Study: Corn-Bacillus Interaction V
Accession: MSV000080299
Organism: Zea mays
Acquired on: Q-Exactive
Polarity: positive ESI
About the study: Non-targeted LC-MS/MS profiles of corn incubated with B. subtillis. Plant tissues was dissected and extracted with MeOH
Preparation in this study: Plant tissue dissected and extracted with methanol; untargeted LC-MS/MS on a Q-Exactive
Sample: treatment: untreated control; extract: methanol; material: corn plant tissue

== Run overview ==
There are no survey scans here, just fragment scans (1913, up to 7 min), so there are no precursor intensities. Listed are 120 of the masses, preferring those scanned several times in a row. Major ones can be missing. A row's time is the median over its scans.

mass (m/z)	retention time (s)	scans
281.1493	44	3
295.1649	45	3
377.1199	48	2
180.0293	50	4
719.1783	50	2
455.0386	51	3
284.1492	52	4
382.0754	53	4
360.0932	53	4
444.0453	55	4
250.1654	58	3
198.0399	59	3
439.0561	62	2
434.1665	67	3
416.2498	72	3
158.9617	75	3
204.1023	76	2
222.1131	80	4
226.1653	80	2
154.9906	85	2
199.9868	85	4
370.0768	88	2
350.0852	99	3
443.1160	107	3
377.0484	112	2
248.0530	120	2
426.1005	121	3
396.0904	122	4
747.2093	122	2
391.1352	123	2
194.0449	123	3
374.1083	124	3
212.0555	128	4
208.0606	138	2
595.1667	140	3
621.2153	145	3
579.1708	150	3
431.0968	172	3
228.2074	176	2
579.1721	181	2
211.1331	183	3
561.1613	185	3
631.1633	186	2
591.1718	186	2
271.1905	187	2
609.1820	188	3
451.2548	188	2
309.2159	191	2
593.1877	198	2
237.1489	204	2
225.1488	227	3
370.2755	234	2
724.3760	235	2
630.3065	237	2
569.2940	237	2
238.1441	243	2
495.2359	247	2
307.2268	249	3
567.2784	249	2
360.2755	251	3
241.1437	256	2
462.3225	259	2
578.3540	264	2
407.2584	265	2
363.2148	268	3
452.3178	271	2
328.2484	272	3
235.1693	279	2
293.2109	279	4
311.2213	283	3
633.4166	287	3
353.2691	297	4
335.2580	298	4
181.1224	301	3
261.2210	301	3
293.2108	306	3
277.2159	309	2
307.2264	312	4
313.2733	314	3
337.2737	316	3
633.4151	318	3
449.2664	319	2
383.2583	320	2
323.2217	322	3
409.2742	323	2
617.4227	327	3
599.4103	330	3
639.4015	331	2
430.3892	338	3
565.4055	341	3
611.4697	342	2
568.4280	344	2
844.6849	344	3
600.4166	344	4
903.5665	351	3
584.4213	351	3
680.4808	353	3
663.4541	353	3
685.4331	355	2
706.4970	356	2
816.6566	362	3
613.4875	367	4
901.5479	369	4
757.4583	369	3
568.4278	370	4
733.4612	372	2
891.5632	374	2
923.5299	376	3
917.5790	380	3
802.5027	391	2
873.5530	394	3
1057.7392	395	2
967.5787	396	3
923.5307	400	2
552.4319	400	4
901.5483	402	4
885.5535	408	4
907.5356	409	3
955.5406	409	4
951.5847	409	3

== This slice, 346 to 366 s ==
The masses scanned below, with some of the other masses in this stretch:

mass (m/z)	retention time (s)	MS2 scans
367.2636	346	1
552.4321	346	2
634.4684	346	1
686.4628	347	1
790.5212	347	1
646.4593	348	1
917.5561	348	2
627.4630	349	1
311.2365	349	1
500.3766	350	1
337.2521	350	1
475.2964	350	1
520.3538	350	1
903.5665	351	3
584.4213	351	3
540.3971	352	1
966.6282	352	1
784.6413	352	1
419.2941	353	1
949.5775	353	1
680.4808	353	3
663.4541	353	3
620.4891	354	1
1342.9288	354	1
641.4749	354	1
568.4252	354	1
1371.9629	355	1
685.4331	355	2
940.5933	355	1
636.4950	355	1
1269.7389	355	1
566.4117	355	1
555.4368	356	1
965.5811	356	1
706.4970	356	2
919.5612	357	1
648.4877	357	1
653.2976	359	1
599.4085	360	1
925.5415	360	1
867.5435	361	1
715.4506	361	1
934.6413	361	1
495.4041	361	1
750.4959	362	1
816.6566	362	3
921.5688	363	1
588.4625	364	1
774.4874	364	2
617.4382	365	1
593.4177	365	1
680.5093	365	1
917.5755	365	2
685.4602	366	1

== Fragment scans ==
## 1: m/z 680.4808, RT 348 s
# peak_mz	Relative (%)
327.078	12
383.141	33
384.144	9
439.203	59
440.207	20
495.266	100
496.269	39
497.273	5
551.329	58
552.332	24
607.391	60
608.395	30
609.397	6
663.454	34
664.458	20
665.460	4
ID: [M+NH4]+ of C42H63O4P, probably Tris(2,4-di-tert-butylphenyl)phosphate, CC(C)(C)c1ccc(OP(=O)(Oc2ccc(C(C)(C)C)cc2C(C)(C)C)Oc2ccc(C(C)(C)C)cc2C(C)(C)C)c(C(C)(C)C)c1. Confidence 0.85.
Candidates for C42H63O4P [M+NH4]+, with the chance of each:
Tris(2,4-di-tert-butylphenyl)phosphate, CC(C)(C)c1ccc(OP(=O)(Oc2ccc(C(C)(C)C)cc2C(C)(C)C)Oc2ccc(C(C)(C)C)cc2C(C)(C)C)c(C(C)(C)C)c1 (85%)
none of these (15%)
Fragment ions:
663.454 = C42H64O4P+
607.391 = C38H56O4P+
551.329 = C34H48O4P+
495.266 = C30H40O4P+
439.203 = C26H32O4P+
383.141 = C22H24O4P+
327.078 = C18H16O4P+

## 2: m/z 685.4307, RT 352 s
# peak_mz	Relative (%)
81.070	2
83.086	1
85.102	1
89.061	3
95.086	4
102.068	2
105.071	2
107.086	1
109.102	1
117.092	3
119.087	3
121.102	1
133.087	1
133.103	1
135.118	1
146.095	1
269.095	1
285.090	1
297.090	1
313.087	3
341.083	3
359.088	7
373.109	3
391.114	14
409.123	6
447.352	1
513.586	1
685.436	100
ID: Fragments with one fitting formula: 133.087 C6H13O3+, 109.102 C8H13+, 107.086 C8H11+, 105.071 C8H9+, 95.086 C7H11+, 89.061 C4H9O2+, 85.102 C6H13+, 83.086 C6H11+, 81.070 C6H9+. Often a marker: 89.061 (polyethylene glycol unit); isomers are possible.

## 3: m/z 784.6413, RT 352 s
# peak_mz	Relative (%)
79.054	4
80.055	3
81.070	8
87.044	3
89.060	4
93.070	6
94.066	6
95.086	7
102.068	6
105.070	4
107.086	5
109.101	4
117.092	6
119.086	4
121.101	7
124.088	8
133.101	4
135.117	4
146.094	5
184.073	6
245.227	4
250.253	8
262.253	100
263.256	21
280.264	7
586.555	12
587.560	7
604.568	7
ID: Fragments with one fitting formula: 95.086 C7H11+, 93.070 C7H9+, 81.070 C6H9+.

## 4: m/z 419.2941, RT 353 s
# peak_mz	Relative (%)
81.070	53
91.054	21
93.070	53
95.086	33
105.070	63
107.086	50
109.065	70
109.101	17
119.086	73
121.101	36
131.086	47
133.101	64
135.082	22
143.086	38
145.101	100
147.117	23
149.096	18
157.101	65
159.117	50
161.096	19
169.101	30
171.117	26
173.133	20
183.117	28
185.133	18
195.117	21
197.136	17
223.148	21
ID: Tentative composition C29H39O2+. Confidence 0.64.
Fragment ions:
223.148 = C17H19+
195.117 = C15H15+
185.133 = C14H17+
183.117 = C14H15+
173.133 = C13H17+
171.117 = C13H15+
169.101 = C13H13+
161.096 = C11H13O+
159.117 = C12H15+
157.101 = C12H13+
149.096 = C10H13O+
147.117 = C11H15+
145.101 = C11H13+
143.086 = C11H11+
133.101 = C10H13+
131.086 = C10H11+
119.086 = C9H11+
109.101 = C8H13+
109.065 = C7H9O+
107.086 = C8H11+
105.070 = C8H9+
95.086 = C7H11+
93.070 = C7H9+
91.054 = C7H7+
81.070 = C6H9+

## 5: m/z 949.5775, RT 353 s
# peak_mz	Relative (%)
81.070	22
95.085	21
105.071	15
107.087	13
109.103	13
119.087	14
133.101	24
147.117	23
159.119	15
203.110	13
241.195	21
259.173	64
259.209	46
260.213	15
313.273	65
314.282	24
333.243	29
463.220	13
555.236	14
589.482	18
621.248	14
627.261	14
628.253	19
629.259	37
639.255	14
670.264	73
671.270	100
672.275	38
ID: Fragments with one fitting formula: 147.117 C11H15+, 133.101 C10H13+, 95.085 C7H11+, 81.070 C6H9+.

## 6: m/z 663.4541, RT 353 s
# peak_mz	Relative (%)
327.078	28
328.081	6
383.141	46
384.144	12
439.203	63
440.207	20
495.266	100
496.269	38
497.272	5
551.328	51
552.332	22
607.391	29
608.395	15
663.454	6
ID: Elutes with scan 1, and the two masses fit one molecule, C42H63O4P, as [M+NH4]+ there and [M+H]+ here. Tris(2,4-di-tert-butylphenyl)phosphate, C42H63O4P, [M+H]+, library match (level 2). SMILES CC(C)(C)c1ccc(OP(=O)(Oc2ccc(C(C)(C)C)cc2C(C)(C)C)Oc2ccc(C(C)(C)C)cc2C(C)(C)C)c(C(C)(C)C)c1. Class: Organic acids and derivatives / Organic phosphoric acids and derivatives.
Fragment ions:
663.454 = precursor
607.391 = C38H56O4P+
551.328 = C34H48O4P+
495.266 = C30H40O4P+
439.203 = C26H32O4P+
383.141 = C22H24O4P+
327.078 = C18H16O4P+

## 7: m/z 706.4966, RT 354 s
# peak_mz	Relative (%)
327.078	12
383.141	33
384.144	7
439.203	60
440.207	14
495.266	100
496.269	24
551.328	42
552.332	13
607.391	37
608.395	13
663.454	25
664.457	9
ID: Tentative formulas, best first: C37H74NO7P2+ 0.09.

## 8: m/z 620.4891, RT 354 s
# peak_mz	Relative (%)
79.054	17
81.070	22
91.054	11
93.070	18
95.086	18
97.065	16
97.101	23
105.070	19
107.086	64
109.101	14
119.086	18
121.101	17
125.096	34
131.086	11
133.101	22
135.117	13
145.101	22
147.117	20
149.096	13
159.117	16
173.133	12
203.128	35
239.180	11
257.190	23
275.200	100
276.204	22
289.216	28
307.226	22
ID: Tentative composition C37H66NO6+. Confidence 0.56.
Fragment ions:
307.226 = C19H31O3+
289.216 = C19H29O2+
275.200 = C18H27O2+
257.190 = C18H25O+
239.180 = C18H23+
203.128 = C10H19O4+
173.133 = C13H17+
159.117 = C12H15+
149.096 = C10H13O+
147.117 = C11H15+
145.101 = C11H13+
135.117 = C10H15+
133.101 = C10H13+
131.086 = C10H11+
125.096 = C8H13O+
119.086 = C9H11+
109.101 = C8H13+
107.086 = C8H11+
105.070 = C8H9+
97.101 = C7H13+
97.065 = C6H9O+
95.086 = C7H11+
93.070 = C7H9+
91.054 = C7H7+
81.070 = C6H9+
79.054 = C6H7+

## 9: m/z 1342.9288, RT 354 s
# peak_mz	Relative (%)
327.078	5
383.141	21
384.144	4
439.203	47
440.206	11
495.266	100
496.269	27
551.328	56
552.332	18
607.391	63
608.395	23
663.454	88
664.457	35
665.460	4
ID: Comes out with scan 1, and the two masses fit one molecule, C42H63O4P, as [M+NH4]+ there and [2M+NH4]+ here. So this ion is probably C84H130NO8P2+.

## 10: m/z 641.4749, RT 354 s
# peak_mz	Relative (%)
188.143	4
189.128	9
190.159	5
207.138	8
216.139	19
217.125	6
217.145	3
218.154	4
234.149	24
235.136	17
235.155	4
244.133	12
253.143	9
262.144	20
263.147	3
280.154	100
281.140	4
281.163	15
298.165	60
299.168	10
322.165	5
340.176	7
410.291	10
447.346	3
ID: Tentative composition C35H65N2O8+. Confidence 0.67.
Fragment ions:
410.291 = C23H40NO5+
340.176 = C17H26NO6+
322.165 = C17H24NO5+
298.165 = C15H24NO5+
281.163 = C15H23NO4+•
281.140 = C15H21O5+
280.154 = C15H22NO4+
262.144 = C15H20NO3+
253.143 = C14H21O4+
244.133 = C15H18NO2+
235.136 = C17H17N+•
234.149 = C14H20NO2+
218.154 = C14H20NO+
216.139 = C14H18NO+
207.138 = C13H19O2+
190.159 = C13H20N+
189.128 = C13H17O+
188.143 = C13H18N+

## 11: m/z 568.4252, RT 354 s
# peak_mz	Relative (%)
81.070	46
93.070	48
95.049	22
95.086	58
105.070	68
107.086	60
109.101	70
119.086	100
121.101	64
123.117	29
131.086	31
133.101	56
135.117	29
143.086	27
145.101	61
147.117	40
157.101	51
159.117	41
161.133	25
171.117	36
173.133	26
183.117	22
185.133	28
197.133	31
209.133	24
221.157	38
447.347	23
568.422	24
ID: Tentative formulas, best first: C29H62NO7S+ 0.11. Fragments with one fitting formula: 173.133 C13H17+, 171.117 C13H15+, 161.133 C12H17+, 159.117 C12H15+, 157.101 C12H13+, 147.117 C11H15+, 145.101 C11H13+, 143.086 C11H11+, 135.117 C10H15+, 133.101 C10H13+, 131.086 C10H11+, 123.117 C9H15+, 119.086 C9H11+, 109.101 C8H13+, 107.086 C8H11+, 105.070 C8H9+, 95.086 C7H11+, 95.049 C6H7O+, 93.070 C7H9+, 81.070 C6H9+.

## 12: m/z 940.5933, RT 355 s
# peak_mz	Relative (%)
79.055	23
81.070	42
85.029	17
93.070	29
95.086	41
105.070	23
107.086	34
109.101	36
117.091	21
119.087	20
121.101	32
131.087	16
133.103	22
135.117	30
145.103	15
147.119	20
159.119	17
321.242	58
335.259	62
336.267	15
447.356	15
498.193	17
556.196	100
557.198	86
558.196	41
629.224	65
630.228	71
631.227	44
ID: Tentative composition C51H88O13P+. The selected precursor is its M+1 isotope peak.

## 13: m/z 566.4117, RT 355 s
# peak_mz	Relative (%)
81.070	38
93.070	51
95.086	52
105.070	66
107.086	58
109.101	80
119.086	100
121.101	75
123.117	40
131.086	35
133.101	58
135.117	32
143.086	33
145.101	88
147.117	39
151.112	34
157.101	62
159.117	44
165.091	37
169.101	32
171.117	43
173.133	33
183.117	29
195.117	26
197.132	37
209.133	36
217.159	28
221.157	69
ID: Fragments with one fitting formula: 173.133 C13H17+, 171.117 C13H15+, 169.101 C13H13+, 159.117 C12H15+, 157.101 C12H13+, 147.117 C11H15+, 145.101 C11H13+, 143.086 C11H11+, 135.117 C10H15+, 133.101 C10H13+, 131.086 C10H11+, 123.117 C9H15+, 119.086 C9H11+, 109.101 C8H13+, 107.086 C8H11+, 105.070 C8H9+, 95.086 C7H11+, 93.070 C7H9+, 81.070 C6H9+.

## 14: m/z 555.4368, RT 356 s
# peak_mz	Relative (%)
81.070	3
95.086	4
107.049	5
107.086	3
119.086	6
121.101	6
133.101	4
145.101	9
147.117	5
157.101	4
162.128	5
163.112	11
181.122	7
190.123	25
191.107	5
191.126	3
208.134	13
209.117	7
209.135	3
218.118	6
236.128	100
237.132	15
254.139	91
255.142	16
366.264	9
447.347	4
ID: Tentative composition C31H59N2O6+. Confidence 0.57.
Fragment ions:
447.347 = C28H47O4+
366.264 = C21H36NO4+
254.139 = C13H20NO4+
236.128 = C13H18NO3+
218.118 = C13H16NO2+
209.117 = C12H17O3+
208.134 = C12H18NO2+
191.107 = C12H15O2+
190.123 = C12H16NO+
181.122 = C11H17O2+
163.112 = C11H15O+
162.128 = C11H16N+
147.117 = C11H15+
145.101 = C11H13+
133.101 = C10H13+
119.086 = C9H11+
107.049 = C7H7O+

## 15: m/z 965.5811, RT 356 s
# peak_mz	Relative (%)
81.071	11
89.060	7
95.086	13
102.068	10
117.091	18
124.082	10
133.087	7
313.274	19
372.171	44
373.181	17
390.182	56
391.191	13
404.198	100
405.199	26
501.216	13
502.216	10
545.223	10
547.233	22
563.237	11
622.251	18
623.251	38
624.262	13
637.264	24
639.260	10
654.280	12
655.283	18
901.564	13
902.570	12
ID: Mass differences fit CH2O2 + H2O to 901.564. Fragments with one fitting formula: 133.087 C6H13O3+, 95.086 C7H11+, 89.060 C4H9O2+, 81.071 C6H9+.

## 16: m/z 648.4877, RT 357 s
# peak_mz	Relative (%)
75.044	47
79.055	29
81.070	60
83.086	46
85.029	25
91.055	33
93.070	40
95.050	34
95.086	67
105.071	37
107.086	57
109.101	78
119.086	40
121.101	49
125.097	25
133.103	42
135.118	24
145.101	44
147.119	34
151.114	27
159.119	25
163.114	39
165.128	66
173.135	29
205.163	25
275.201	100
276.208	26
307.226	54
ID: Fragments with one fitting formula: 165.128 C11H17O+, 145.101 C11H13+, 119.086 C9H11+, 109.101 C8H13+, 107.086 C8H11+, 95.086 C7H11+, 95.050 C6H7O+, 93.070 C7H9+, 91.055 C7H7+, 85.029 C4H5O2+, 83.086 C6H11+, 81.070 C6H9+, 79.055 C6H7+, 75.044 C3H7O2+. Often a marker: 91.055 (benzyl or tropylium); isomers are possible.

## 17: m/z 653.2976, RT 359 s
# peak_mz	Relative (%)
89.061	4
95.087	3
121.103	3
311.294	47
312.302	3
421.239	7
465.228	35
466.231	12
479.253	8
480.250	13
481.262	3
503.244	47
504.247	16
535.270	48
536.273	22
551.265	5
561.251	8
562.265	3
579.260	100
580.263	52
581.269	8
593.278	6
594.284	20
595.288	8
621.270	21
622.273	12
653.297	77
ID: Tentative composition C37H41N4O7+. Confidence 0.73.
Candidates for C37H40N4O7 [M+H]+, with the chance of each:
C=Cc1c2[nH]c(c1C)C=C1N=C(C(=C(O)C(=O)OC)C3=NC(=CC4=NC(=C2)C(C)=C4CC)C(C)=C3C(=O)OC)C(CCC(=O)OC)C1C (20%)
C=CC1=C(C)C2=NC1=CC1=NC(=C(CC)C1=CO)C=C1N=C(C(CC(=O)OC)=C3NC(=C2)C(C)C3CCC(=O)OC)C(C(=O)OC)=C1C (4%)
C=Cc1c(C)c2cc3nc(c4c5nc(cc6[nH]c(cc1[nH]2)c(C)c6CC)C(C)=C5C(=O)OC4(OC)C(=O)OC)C(CCC(=O)OC)C3C (4%)
none of these (72%)
Fragment ions:
653.297 = precursor
621.270 = C36H37N4O6+
593.278 = C35H37N4O5+
579.260 = C34H35N4O5+
561.251 = C34H33N4O4+
551.265 = C33H35N4O4+
480.250 = C27H34N3O5+

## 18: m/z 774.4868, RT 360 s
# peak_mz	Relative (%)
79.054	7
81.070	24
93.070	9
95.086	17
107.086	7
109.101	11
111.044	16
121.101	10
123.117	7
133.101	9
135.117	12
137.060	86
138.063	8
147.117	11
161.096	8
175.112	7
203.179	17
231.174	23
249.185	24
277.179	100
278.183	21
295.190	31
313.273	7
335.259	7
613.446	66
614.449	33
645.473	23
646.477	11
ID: Fragments with one fitting formula: 147.117 C11H15+, 135.117 C10H15+, 133.101 C10H13+, 123.117 C9H15+, 109.101 C8H13+, 107.086 C8H11+, 95.086 C7H11+, 93.070 C7H9+, 81.070 C6H9+, 79.054 C6H7+.

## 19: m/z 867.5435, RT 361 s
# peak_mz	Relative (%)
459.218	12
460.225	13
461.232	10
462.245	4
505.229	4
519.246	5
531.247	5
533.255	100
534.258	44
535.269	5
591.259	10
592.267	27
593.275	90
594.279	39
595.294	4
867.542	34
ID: Tentative composition C55H71N4O5+. Confidence 0.65.
Fragment ions:
867.542 = precursor
593.275 = C35H37N4O5+
592.267 = C35H36N4O5+•
591.259 = C35H35N4O5+
535.269 = C33H35N4O3+
533.255 = C33H33N4O3+
519.246 = C37H31N2O+
462.245 = C32H32NO2+

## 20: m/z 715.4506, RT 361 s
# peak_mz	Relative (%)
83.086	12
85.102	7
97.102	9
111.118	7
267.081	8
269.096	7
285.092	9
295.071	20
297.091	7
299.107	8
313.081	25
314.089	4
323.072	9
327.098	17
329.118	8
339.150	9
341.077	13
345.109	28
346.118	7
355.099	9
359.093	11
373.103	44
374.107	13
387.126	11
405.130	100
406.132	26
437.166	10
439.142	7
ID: Fragments with one fitting formula: 85.102 C6H13+, 83.086 C6H11+.

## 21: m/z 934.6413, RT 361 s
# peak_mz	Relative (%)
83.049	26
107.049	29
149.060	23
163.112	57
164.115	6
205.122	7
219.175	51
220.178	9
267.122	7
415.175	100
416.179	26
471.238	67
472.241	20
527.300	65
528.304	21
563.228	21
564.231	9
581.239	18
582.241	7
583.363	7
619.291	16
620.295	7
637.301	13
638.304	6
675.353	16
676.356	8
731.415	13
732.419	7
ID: [M+NH4]+ of C56H84O10, probably CC(C)(C)c1cc(CCC(=O)OCC(CO)(COC(=O)CCc2cc(C(C)(C)C)c(O)c(C(C)(C)C)c2)COC(=O)CCc2cc(C(C)(C)C)c(O)c(C(C)(C)C)c2)cc(C(C)(C)C)c1O. Confidence 0.75.
Candidates for C56H84O10 [M+NH4]+, with the chance of each:
CC(C)(C)c1cc(CCC(=O)OCC(CO)(COC(=O)CCc2cc(C(C)(C)C)c(O)c(C(C)(C)C)c2)COC(=O)CCc2cc(C(C)(C)C)c(O)c(C(C)(C)C)c2)cc(C(C)(C)C)c1O (75%)
none of these (25%)
Fragment ions:
637.301 = C36H45O10+
583.363 = C35H51O7+
581.239 = C32H37O10+
527.300 = C31H43O7+
471.238 = C27H35O7+
415.175 = C23H27O7+
267.122 = C14H19O5+
219.175 = C15H23O+ from *Cc1cc(C(C)(C)C)c(O)c(C(C)(C)C)c1
205.122 = C13H17O2+
163.112 = C11H15O+
149.060 = C9H9O2+
107.049 = C7H7O+ hydroxybenzyl
83.049 = C5H7O+

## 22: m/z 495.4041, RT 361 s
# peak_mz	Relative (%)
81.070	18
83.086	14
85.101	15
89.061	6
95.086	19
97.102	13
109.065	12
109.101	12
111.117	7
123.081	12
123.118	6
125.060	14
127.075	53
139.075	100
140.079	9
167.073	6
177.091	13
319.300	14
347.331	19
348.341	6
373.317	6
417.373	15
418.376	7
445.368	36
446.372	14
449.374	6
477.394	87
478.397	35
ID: The ion is C30H55O5+. Confidence 0.99.
Fragment ions:
477.394 = C30H53O4+
445.368 = C29H49O3+
417.373 = C28H49O2+
347.331 = C24H43O+
319.300 = C22H39O+
177.091 = C11H13O2+
139.075 = C8H11O2+
127.075 = C7H11O2+
125.060 = C7H9O2+
123.081 = C8H11O+
111.117 = C8H15+
109.101 = C8H13+
109.065 = C7H9O+
95.086 = C7H11+
85.101 = C6H13+
83.086 = C6H11+
81.070 = C6H9+

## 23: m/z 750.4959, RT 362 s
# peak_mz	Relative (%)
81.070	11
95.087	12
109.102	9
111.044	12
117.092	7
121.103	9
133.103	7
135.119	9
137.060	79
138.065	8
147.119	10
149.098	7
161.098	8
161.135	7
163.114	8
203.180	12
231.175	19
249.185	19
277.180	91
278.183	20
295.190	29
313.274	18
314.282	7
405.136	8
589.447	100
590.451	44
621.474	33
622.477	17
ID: Fragments with one fitting formula: 111.044 C6H7O2+, 81.070 C6H9+.

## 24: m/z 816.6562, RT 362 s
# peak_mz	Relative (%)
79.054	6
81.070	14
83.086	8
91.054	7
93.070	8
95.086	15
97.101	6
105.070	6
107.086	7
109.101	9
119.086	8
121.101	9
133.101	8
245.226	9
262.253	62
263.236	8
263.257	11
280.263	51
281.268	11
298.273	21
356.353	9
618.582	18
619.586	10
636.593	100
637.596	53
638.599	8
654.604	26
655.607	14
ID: Ion C46H90NO10+, likely [M+H]+ of C46H89NO10; structure open. Confidence 0.85.
Fragment ions:
655.607 = C44H79O3+
654.604 = C40H80NO5+
636.593 = C40H78NO4+
618.582 = C40H76NO3+
356.353 = C22H46NO2+
298.273 = C18H36NO2+
280.263 = C18H34NO+
263.236 = C18H31O+
262.253 = C18H32N+
245.226 = C18H29+
133.101 = C10H13+
119.086 = C9H11+
109.101 = C8H13+
107.086 = C8H11+
105.070 = C8H9+
97.101 = C7H13+
95.086 = C7H11+
93.070 = C7H9+
91.054 = C7H7+
83.086 = C6H11+
81.070 = C6H9+
79.054 = C6H7+

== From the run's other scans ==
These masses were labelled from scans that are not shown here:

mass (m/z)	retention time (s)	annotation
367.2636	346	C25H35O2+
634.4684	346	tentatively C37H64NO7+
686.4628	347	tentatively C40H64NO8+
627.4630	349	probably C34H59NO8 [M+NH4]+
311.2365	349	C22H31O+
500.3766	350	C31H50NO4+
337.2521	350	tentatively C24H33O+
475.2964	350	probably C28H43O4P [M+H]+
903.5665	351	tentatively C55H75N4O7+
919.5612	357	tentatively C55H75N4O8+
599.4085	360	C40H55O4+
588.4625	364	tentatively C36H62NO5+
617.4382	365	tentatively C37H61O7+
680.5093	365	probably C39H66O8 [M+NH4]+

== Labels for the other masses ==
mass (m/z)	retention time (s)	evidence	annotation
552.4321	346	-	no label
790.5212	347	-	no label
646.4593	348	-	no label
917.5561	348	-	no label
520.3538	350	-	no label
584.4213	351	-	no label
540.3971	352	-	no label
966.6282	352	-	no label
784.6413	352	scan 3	no label
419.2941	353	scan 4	tentatively C29H39O2+
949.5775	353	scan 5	no label
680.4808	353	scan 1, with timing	probably [M+NH4]+ of the molecule that gives 663.4541 (putatively Tris(2,4-di-tert-butylphenyl)phosphate), usually a lab contaminant
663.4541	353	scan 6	putatively Tris(2,4-di-tert-butylphenyl)phosphate, C42H63O4P [M+H]+, usually a lab contaminant
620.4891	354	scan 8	tentatively C37H66NO6+
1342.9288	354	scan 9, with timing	probably [2M+NH4]+ of the molecule that gives 663.4541 (putatively Tris(2,4-di-tert-butylphenyl)phosphate), usually a lab contaminant
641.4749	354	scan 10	tentatively C35H65N2O8+
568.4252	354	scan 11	no label
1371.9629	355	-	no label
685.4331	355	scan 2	no label
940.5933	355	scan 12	perhaps an isotope peak of C51H88O13P+
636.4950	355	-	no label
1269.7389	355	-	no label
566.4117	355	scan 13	no label
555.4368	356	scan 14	tentatively C31H59N2O6+
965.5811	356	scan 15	no label
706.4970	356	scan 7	no label
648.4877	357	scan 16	no label
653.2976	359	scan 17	tentatively C37H41N4O7+
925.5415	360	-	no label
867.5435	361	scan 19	tentatively C55H71N4O5+
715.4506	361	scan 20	no label
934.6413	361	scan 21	likely CC(C)(C)c1cc(CCC(=O)OCC(CO)(COC(=O)CCc2cc(C(C)(C)C)c(O)c(C(C)(C)C)c2)COC(=O)CCc2cc(C(C)(C)C)c(O)c(C(C)(C)C)c2)cc(C(C)(C)C)c1O, C56H84O10 [M+NH4]+, usually a lab contaminant
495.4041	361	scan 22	C30H55O5+
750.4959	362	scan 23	no label
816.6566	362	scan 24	probably C46H89NO10 [M+H]+
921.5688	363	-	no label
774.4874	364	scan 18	no label
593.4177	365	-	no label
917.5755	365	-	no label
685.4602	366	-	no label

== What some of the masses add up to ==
- At 353 s, 3 masses probably come from one molecule, putatively Tris(2,4-di-tert-butylphenyl)phosphate (C42H63O4P), usually a lab contaminant: 663.4541 [M+H]+, 680.4808 [M+NH4]+ and 1342.9288 [2M+NH4]+.